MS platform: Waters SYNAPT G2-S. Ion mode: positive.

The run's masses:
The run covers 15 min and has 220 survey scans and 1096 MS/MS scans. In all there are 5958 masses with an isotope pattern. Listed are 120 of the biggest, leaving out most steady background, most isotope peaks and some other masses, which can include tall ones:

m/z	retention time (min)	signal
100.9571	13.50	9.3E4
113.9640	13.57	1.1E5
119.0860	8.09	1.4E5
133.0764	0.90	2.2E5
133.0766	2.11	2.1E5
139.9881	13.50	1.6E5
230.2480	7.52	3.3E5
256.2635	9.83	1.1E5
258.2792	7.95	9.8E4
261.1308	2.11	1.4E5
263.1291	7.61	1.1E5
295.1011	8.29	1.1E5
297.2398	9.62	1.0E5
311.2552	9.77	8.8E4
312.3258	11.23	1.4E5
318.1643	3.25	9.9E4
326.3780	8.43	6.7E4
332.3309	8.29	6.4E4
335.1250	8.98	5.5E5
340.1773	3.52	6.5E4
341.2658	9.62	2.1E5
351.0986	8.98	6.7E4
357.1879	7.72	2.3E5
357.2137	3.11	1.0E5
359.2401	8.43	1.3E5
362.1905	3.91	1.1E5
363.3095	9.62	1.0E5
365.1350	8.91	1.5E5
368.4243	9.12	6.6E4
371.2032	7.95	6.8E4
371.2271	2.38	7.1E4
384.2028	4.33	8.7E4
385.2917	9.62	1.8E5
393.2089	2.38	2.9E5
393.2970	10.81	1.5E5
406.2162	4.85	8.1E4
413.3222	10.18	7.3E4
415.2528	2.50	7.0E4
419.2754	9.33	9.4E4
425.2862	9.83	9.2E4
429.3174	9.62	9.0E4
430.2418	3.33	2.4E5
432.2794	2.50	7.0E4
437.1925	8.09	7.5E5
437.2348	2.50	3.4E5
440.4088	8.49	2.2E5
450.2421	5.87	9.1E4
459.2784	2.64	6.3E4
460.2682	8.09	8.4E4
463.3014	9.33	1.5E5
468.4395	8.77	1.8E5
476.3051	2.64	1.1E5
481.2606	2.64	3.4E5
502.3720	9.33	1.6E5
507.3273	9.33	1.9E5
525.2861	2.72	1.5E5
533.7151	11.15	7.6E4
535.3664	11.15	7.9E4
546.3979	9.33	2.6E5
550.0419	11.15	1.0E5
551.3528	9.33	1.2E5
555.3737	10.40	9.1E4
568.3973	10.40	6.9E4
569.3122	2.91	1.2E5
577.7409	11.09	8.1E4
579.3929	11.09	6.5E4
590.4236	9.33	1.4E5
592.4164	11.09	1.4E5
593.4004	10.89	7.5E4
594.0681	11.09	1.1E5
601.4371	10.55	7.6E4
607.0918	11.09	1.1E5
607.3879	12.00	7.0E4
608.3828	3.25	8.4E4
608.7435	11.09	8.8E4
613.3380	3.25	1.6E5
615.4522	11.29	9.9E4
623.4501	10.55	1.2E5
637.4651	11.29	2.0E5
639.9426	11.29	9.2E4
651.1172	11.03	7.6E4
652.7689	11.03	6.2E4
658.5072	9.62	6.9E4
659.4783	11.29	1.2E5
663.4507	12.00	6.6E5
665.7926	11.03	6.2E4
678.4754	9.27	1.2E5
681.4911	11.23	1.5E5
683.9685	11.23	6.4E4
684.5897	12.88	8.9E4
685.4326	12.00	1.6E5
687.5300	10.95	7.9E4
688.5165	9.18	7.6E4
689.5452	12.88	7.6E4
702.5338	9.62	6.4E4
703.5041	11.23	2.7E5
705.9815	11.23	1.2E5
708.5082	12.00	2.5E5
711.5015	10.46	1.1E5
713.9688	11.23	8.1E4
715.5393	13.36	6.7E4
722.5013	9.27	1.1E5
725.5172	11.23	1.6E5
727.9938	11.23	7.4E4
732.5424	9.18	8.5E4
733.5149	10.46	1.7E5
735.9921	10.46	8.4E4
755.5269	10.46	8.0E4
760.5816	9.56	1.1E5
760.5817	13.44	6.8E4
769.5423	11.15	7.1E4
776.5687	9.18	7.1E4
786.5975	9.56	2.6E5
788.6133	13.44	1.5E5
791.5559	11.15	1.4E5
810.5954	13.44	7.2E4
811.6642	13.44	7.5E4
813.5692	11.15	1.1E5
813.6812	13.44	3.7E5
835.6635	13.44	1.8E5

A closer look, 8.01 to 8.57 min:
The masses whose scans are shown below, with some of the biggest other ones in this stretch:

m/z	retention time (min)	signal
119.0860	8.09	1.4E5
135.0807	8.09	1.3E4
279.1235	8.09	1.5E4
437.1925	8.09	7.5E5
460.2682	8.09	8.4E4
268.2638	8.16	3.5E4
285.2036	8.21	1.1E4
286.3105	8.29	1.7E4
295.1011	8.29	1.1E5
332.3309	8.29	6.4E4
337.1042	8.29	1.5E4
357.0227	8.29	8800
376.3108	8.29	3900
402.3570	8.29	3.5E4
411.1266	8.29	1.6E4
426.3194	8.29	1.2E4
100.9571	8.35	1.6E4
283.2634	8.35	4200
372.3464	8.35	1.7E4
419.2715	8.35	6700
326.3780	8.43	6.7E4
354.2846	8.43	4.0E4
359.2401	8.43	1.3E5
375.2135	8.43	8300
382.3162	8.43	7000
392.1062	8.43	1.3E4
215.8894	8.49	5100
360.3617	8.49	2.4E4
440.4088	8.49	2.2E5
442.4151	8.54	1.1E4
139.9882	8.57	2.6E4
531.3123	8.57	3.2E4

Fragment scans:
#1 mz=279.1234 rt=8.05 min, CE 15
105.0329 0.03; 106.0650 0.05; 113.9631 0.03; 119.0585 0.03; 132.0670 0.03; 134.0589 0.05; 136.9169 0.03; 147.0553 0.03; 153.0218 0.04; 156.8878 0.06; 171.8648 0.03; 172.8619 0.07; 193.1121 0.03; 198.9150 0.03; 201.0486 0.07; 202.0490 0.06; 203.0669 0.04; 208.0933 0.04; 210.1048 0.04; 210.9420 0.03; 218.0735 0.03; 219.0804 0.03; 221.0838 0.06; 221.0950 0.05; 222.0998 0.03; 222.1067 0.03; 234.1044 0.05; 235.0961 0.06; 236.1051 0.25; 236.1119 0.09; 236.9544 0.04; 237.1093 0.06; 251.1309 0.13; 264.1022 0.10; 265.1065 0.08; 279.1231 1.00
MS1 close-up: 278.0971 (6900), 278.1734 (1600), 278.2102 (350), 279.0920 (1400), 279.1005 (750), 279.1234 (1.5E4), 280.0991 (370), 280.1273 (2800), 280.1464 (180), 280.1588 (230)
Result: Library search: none. Formula candidates: C16H15N4O+, score 0.47. Neutral losses: CO to 251.1309, CH3NO to 234.1044.

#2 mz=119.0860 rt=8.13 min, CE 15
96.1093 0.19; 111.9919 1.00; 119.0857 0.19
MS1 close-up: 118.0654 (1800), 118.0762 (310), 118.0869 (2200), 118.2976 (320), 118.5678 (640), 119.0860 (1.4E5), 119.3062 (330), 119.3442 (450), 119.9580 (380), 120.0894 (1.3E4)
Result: The ion is C9H11+. This scan alone may not settle the call. Some main peaks are unassigned, so the spectrum may be mixed.

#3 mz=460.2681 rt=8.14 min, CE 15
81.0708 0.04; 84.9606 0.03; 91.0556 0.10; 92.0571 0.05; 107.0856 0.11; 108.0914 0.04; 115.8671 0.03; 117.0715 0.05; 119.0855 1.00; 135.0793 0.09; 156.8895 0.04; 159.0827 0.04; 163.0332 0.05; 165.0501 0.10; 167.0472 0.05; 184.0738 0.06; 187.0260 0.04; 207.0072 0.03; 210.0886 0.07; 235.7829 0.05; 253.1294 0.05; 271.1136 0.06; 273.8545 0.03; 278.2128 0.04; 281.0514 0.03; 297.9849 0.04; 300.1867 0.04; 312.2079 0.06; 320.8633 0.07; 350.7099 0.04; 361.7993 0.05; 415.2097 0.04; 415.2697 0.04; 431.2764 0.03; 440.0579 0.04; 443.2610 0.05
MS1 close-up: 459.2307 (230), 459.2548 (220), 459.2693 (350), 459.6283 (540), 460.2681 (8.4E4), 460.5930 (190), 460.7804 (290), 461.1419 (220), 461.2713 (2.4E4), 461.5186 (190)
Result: Best ion formula, uncertain: C26H38NO6+. This scan alone may not settle the call. (p = 0.75).
Annotated peaks:
119.0855 C9H11+
107.0856 C8H11+
81.0708 C6H9+
Candidates for C26H34O6 [M+NH4]+, with the chance of each:
18% Cinobufagin, CC(=O)OC1C(c2ccc(=O)oc2)C2(C)CCC3C(CCC4CC(O)CCC43C)C23OC13
82% none of these

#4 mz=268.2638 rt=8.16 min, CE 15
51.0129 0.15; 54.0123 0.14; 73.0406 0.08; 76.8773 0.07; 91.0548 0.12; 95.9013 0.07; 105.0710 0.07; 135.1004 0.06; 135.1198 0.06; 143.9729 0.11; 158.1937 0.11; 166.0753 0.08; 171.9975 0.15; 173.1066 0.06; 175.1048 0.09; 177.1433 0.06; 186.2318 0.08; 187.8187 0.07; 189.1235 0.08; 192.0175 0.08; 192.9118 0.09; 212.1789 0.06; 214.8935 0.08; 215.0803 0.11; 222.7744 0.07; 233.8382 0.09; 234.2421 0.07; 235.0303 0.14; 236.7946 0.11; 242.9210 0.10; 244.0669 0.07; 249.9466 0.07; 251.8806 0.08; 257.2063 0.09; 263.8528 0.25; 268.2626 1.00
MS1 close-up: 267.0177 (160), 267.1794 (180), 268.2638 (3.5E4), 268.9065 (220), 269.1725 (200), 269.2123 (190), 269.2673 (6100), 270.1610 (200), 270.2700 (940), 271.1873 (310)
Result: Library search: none. Formula: undetermined.

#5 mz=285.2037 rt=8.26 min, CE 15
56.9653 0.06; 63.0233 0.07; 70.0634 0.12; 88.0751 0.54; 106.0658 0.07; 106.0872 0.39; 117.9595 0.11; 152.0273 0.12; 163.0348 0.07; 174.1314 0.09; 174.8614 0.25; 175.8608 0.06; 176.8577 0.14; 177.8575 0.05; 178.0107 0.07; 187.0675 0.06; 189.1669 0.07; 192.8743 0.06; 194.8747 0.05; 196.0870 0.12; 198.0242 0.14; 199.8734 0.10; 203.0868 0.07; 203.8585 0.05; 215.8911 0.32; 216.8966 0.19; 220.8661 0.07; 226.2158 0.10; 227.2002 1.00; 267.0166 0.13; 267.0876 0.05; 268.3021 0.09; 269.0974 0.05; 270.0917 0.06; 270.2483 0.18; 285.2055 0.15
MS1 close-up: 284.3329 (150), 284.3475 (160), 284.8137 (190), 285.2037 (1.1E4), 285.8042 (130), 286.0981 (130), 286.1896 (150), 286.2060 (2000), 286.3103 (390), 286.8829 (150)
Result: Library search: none. Formula: undetermined.

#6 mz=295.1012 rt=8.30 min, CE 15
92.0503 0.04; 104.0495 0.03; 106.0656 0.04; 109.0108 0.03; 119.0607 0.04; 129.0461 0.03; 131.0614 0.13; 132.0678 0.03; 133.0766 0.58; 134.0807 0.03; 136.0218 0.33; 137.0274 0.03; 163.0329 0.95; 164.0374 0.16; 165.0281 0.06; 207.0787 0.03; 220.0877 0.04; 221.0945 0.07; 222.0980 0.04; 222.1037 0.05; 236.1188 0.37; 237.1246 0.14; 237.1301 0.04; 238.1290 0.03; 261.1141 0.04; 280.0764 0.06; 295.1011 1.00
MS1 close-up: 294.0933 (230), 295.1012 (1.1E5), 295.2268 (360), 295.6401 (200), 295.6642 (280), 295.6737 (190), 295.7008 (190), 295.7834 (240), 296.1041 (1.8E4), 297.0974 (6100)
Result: Best ion formula, uncertain: C16H15N4S+. (p = 0.69).
Annotated peaks:
295.1011 precursor
261.1141 C16H13N4+ (loss of H2S)
236.1188 C15H14N3+ (loss of CHNS)
222.1037 C14H12N3+ (loss of C2H3NS)
220.0877 C14H10N3+ (loss of C2H5NS)
163.0329 C8H7N2S+ (loss of C8H8N2)
136.0218 C7H6NS+ (loss of C9H9N3)
133.0766 C8H9N2+ (loss of C8H6N2S)
131.0614 C8H7N2+ (loss of C8H8N2S)
119.0607 C7H7N2+ (loss of C9H8N2S)

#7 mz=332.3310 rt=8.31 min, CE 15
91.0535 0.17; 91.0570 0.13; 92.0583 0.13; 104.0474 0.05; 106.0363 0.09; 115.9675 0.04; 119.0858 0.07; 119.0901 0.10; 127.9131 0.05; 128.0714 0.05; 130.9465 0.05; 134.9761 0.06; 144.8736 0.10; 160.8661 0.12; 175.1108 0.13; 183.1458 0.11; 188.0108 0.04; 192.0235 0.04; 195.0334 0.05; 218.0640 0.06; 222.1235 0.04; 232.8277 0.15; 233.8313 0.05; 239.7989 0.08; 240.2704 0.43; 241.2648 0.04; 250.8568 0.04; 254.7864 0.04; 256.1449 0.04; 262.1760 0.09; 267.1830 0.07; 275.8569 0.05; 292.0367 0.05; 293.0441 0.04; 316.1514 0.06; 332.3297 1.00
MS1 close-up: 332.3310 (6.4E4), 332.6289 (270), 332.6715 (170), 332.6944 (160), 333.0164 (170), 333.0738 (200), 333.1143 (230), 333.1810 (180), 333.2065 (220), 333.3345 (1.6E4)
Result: Tentatively Benzyl-dimethyl-tetradecylammonium, CCCCCCCCCCCCCC[N+](C)(C)Cc1ccccc1 or a related isomer (C23H42N, [M]+).

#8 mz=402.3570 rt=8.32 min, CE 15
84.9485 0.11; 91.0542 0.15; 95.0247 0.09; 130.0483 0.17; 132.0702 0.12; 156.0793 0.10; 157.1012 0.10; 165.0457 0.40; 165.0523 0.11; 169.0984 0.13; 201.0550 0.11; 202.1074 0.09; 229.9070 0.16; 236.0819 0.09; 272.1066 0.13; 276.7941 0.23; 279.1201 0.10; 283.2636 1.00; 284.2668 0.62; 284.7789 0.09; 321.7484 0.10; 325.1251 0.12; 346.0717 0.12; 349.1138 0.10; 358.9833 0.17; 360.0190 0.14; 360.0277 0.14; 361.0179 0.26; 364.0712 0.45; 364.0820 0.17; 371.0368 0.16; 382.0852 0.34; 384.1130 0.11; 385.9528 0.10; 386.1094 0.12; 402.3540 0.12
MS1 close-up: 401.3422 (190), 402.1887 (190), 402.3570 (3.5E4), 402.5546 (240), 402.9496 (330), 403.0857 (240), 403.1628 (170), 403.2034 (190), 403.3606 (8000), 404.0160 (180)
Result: The ion is C23H48NO4+. This scan alone may not settle the call. Some main peaks are unassigned, so the spectrum may be mixed.

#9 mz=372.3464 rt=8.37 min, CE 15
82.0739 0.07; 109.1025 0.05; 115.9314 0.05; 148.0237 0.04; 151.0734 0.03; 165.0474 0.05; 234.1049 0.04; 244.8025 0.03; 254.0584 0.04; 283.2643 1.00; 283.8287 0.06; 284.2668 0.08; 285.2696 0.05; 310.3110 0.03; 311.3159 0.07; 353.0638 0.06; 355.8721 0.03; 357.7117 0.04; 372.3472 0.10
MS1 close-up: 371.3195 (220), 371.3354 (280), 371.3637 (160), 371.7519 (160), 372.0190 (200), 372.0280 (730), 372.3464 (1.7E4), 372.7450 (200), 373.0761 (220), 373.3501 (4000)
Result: Best ion formula, uncertain: C22H46NO3+. (p = 0.84).
Annotated peaks:
372.3472 precursor
283.2643 C18H35O2+ (loss of C4H11NO)
109.1025 C8H13+

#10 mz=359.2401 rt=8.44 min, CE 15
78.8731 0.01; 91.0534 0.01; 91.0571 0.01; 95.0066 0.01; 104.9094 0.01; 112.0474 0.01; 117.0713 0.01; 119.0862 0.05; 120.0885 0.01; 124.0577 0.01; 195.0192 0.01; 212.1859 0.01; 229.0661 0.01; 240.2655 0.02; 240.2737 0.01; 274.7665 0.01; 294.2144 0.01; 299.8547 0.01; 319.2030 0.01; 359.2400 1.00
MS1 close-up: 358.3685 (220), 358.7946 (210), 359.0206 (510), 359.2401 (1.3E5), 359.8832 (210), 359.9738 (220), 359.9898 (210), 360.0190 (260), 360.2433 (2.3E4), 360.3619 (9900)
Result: Best ion formula, uncertain: C17H36NaO6+. Another ion of the same compound would help confirm this.

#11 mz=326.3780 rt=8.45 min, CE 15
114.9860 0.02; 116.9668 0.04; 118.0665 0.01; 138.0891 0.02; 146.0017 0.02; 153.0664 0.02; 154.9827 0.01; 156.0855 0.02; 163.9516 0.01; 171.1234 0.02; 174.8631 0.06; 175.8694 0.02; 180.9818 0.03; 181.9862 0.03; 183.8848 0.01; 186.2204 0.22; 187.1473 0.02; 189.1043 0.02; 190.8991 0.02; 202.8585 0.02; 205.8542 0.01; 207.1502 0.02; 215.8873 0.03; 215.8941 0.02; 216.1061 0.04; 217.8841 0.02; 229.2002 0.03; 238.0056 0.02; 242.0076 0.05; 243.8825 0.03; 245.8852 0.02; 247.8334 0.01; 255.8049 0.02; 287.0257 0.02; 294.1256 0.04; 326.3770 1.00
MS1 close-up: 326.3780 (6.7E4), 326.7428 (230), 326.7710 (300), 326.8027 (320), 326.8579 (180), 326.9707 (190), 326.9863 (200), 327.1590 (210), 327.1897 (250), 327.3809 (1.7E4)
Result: Best ion formula, uncertain: C22H48N+.

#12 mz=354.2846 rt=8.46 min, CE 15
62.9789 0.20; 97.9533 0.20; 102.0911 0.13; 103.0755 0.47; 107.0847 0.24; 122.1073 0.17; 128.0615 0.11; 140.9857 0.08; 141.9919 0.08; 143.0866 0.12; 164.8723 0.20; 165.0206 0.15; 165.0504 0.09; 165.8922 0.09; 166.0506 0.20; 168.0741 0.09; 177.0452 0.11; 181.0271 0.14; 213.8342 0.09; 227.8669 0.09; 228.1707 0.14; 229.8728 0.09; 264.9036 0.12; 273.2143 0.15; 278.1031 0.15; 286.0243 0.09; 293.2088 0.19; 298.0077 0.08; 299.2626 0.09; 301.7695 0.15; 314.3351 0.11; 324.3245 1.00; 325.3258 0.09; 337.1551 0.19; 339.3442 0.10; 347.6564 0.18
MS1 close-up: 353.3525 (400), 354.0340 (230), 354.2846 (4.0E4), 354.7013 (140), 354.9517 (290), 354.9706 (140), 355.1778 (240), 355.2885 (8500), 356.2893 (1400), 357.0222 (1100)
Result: Comes out with scan 10, and together they fit one molecule, C17H36O6, as [M+Na]+ there and [M+NH4]+ here. So this ion is probably C17H40NO6+.

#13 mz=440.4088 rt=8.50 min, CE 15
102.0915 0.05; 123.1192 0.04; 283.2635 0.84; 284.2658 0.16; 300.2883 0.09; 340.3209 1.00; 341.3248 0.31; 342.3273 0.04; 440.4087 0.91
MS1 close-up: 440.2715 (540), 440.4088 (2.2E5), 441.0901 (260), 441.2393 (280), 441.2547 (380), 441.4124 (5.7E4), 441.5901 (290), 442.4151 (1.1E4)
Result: C27H54NO3+; most likely C27H53NO3 as [M+H]+. No structure assigned. (p = 0.97).
Annotated peaks:
440.4087 precursor
340.3209 C21H42NO2+ (loss of C6H12O)
300.2883 C18H38NO2+ (loss of C9H16O)
283.2635 C18H35O2+ (loss of C9H19NO)
102.0915 C5H12NO+
Candidates for C27H53NO3 [M+H]+, with the chance of each:
21% CCCCCCCCCCCCCCCC(=O)OCCN1C(C)(C)CC(O)CC1(C)C (in silico)
79% none of these

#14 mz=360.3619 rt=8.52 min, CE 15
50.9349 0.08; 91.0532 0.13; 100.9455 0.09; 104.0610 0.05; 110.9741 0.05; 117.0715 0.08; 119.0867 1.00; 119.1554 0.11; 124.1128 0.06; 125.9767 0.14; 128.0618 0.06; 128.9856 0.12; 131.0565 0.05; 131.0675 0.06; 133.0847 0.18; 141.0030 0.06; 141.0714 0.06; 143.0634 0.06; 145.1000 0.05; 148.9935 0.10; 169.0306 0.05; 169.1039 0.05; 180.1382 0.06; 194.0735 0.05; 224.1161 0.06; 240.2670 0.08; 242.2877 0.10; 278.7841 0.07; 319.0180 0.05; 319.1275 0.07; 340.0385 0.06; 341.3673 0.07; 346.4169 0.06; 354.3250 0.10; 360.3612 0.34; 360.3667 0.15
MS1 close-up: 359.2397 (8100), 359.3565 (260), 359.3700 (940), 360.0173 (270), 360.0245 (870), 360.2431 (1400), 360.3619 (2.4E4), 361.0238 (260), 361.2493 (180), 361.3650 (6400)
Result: Best ion formula, uncertain: C25H46N+. (p = 0.84).
Annotated peaks:
360.3667 precursor
360.3612 precursor
124.1128 C8H14N+
119.0867 C9H11+
91.0532 C7H7+

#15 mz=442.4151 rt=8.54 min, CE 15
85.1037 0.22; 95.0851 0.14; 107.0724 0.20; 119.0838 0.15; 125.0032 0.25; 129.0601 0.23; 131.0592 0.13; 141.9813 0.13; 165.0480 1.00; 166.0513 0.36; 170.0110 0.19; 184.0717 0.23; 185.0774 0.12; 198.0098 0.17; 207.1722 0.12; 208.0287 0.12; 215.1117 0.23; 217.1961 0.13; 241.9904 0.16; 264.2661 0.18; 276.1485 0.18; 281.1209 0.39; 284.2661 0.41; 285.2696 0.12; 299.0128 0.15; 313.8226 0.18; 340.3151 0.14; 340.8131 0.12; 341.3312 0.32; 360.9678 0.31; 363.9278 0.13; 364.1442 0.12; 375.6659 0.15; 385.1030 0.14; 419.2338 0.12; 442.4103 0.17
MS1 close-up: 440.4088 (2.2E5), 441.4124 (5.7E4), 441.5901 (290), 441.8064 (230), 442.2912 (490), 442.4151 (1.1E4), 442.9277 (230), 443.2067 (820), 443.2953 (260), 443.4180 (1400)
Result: Best ion formula, uncertain: C27H54NO3+. The selected precursor is its M+2 isotope peak.

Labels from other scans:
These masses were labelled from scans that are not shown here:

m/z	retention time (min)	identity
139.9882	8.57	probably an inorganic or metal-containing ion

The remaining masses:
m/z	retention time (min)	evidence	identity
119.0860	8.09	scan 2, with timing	C9H11+, probably an in-source fragment of the molecule that gives 460.2682 (tentatively C26H38NO6+)
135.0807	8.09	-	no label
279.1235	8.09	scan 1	no label
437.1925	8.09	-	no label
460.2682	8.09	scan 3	tentatively C26H38NO6+
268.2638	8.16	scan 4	no label
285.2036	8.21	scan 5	no label
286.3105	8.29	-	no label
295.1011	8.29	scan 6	tentatively C16H15N4S+
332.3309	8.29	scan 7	tentatively Benzyl-dimethyl-tetradecylammonium or an isomer, C23H42N [M]+, usually a lab contaminant
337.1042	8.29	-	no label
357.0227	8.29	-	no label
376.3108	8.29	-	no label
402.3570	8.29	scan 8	probably C23H48NO4+ (the spectrum may be mixed)
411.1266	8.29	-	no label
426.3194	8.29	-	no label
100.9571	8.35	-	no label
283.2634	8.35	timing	probably an in-source fragment of the molecule that gives 372.3464 (tentatively C22H46NO3+)
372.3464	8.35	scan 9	tentatively C22H46NO3+
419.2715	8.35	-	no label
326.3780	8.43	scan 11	tentatively C22H48N+
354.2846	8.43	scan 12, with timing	probably [M+NH4]+ of the molecule that gives 359.2401 (tentatively C17H36O6)
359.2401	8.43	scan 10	tentatively C17H36NaO6+, which with 354.2846 and 375.2135 fits [M+Na]+ of C17H36O6
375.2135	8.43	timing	probably [M+K]+ of the molecule that gives 359.2401 (tentatively C17H36O6)
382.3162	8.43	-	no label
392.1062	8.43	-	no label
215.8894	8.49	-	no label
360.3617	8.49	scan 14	tentatively C25H46N+
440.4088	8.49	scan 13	probably C27H53NO3 [M+H]+
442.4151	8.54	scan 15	perhaps an isotope peak of C27H54NO3+
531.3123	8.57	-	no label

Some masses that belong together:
- At 8.43 min, 3 masses probably come from one molecule, C17H36O6: 359.2401 [M+Na]+, 354.2846 [M+NH4]+ and 375.2135 [M+K]+.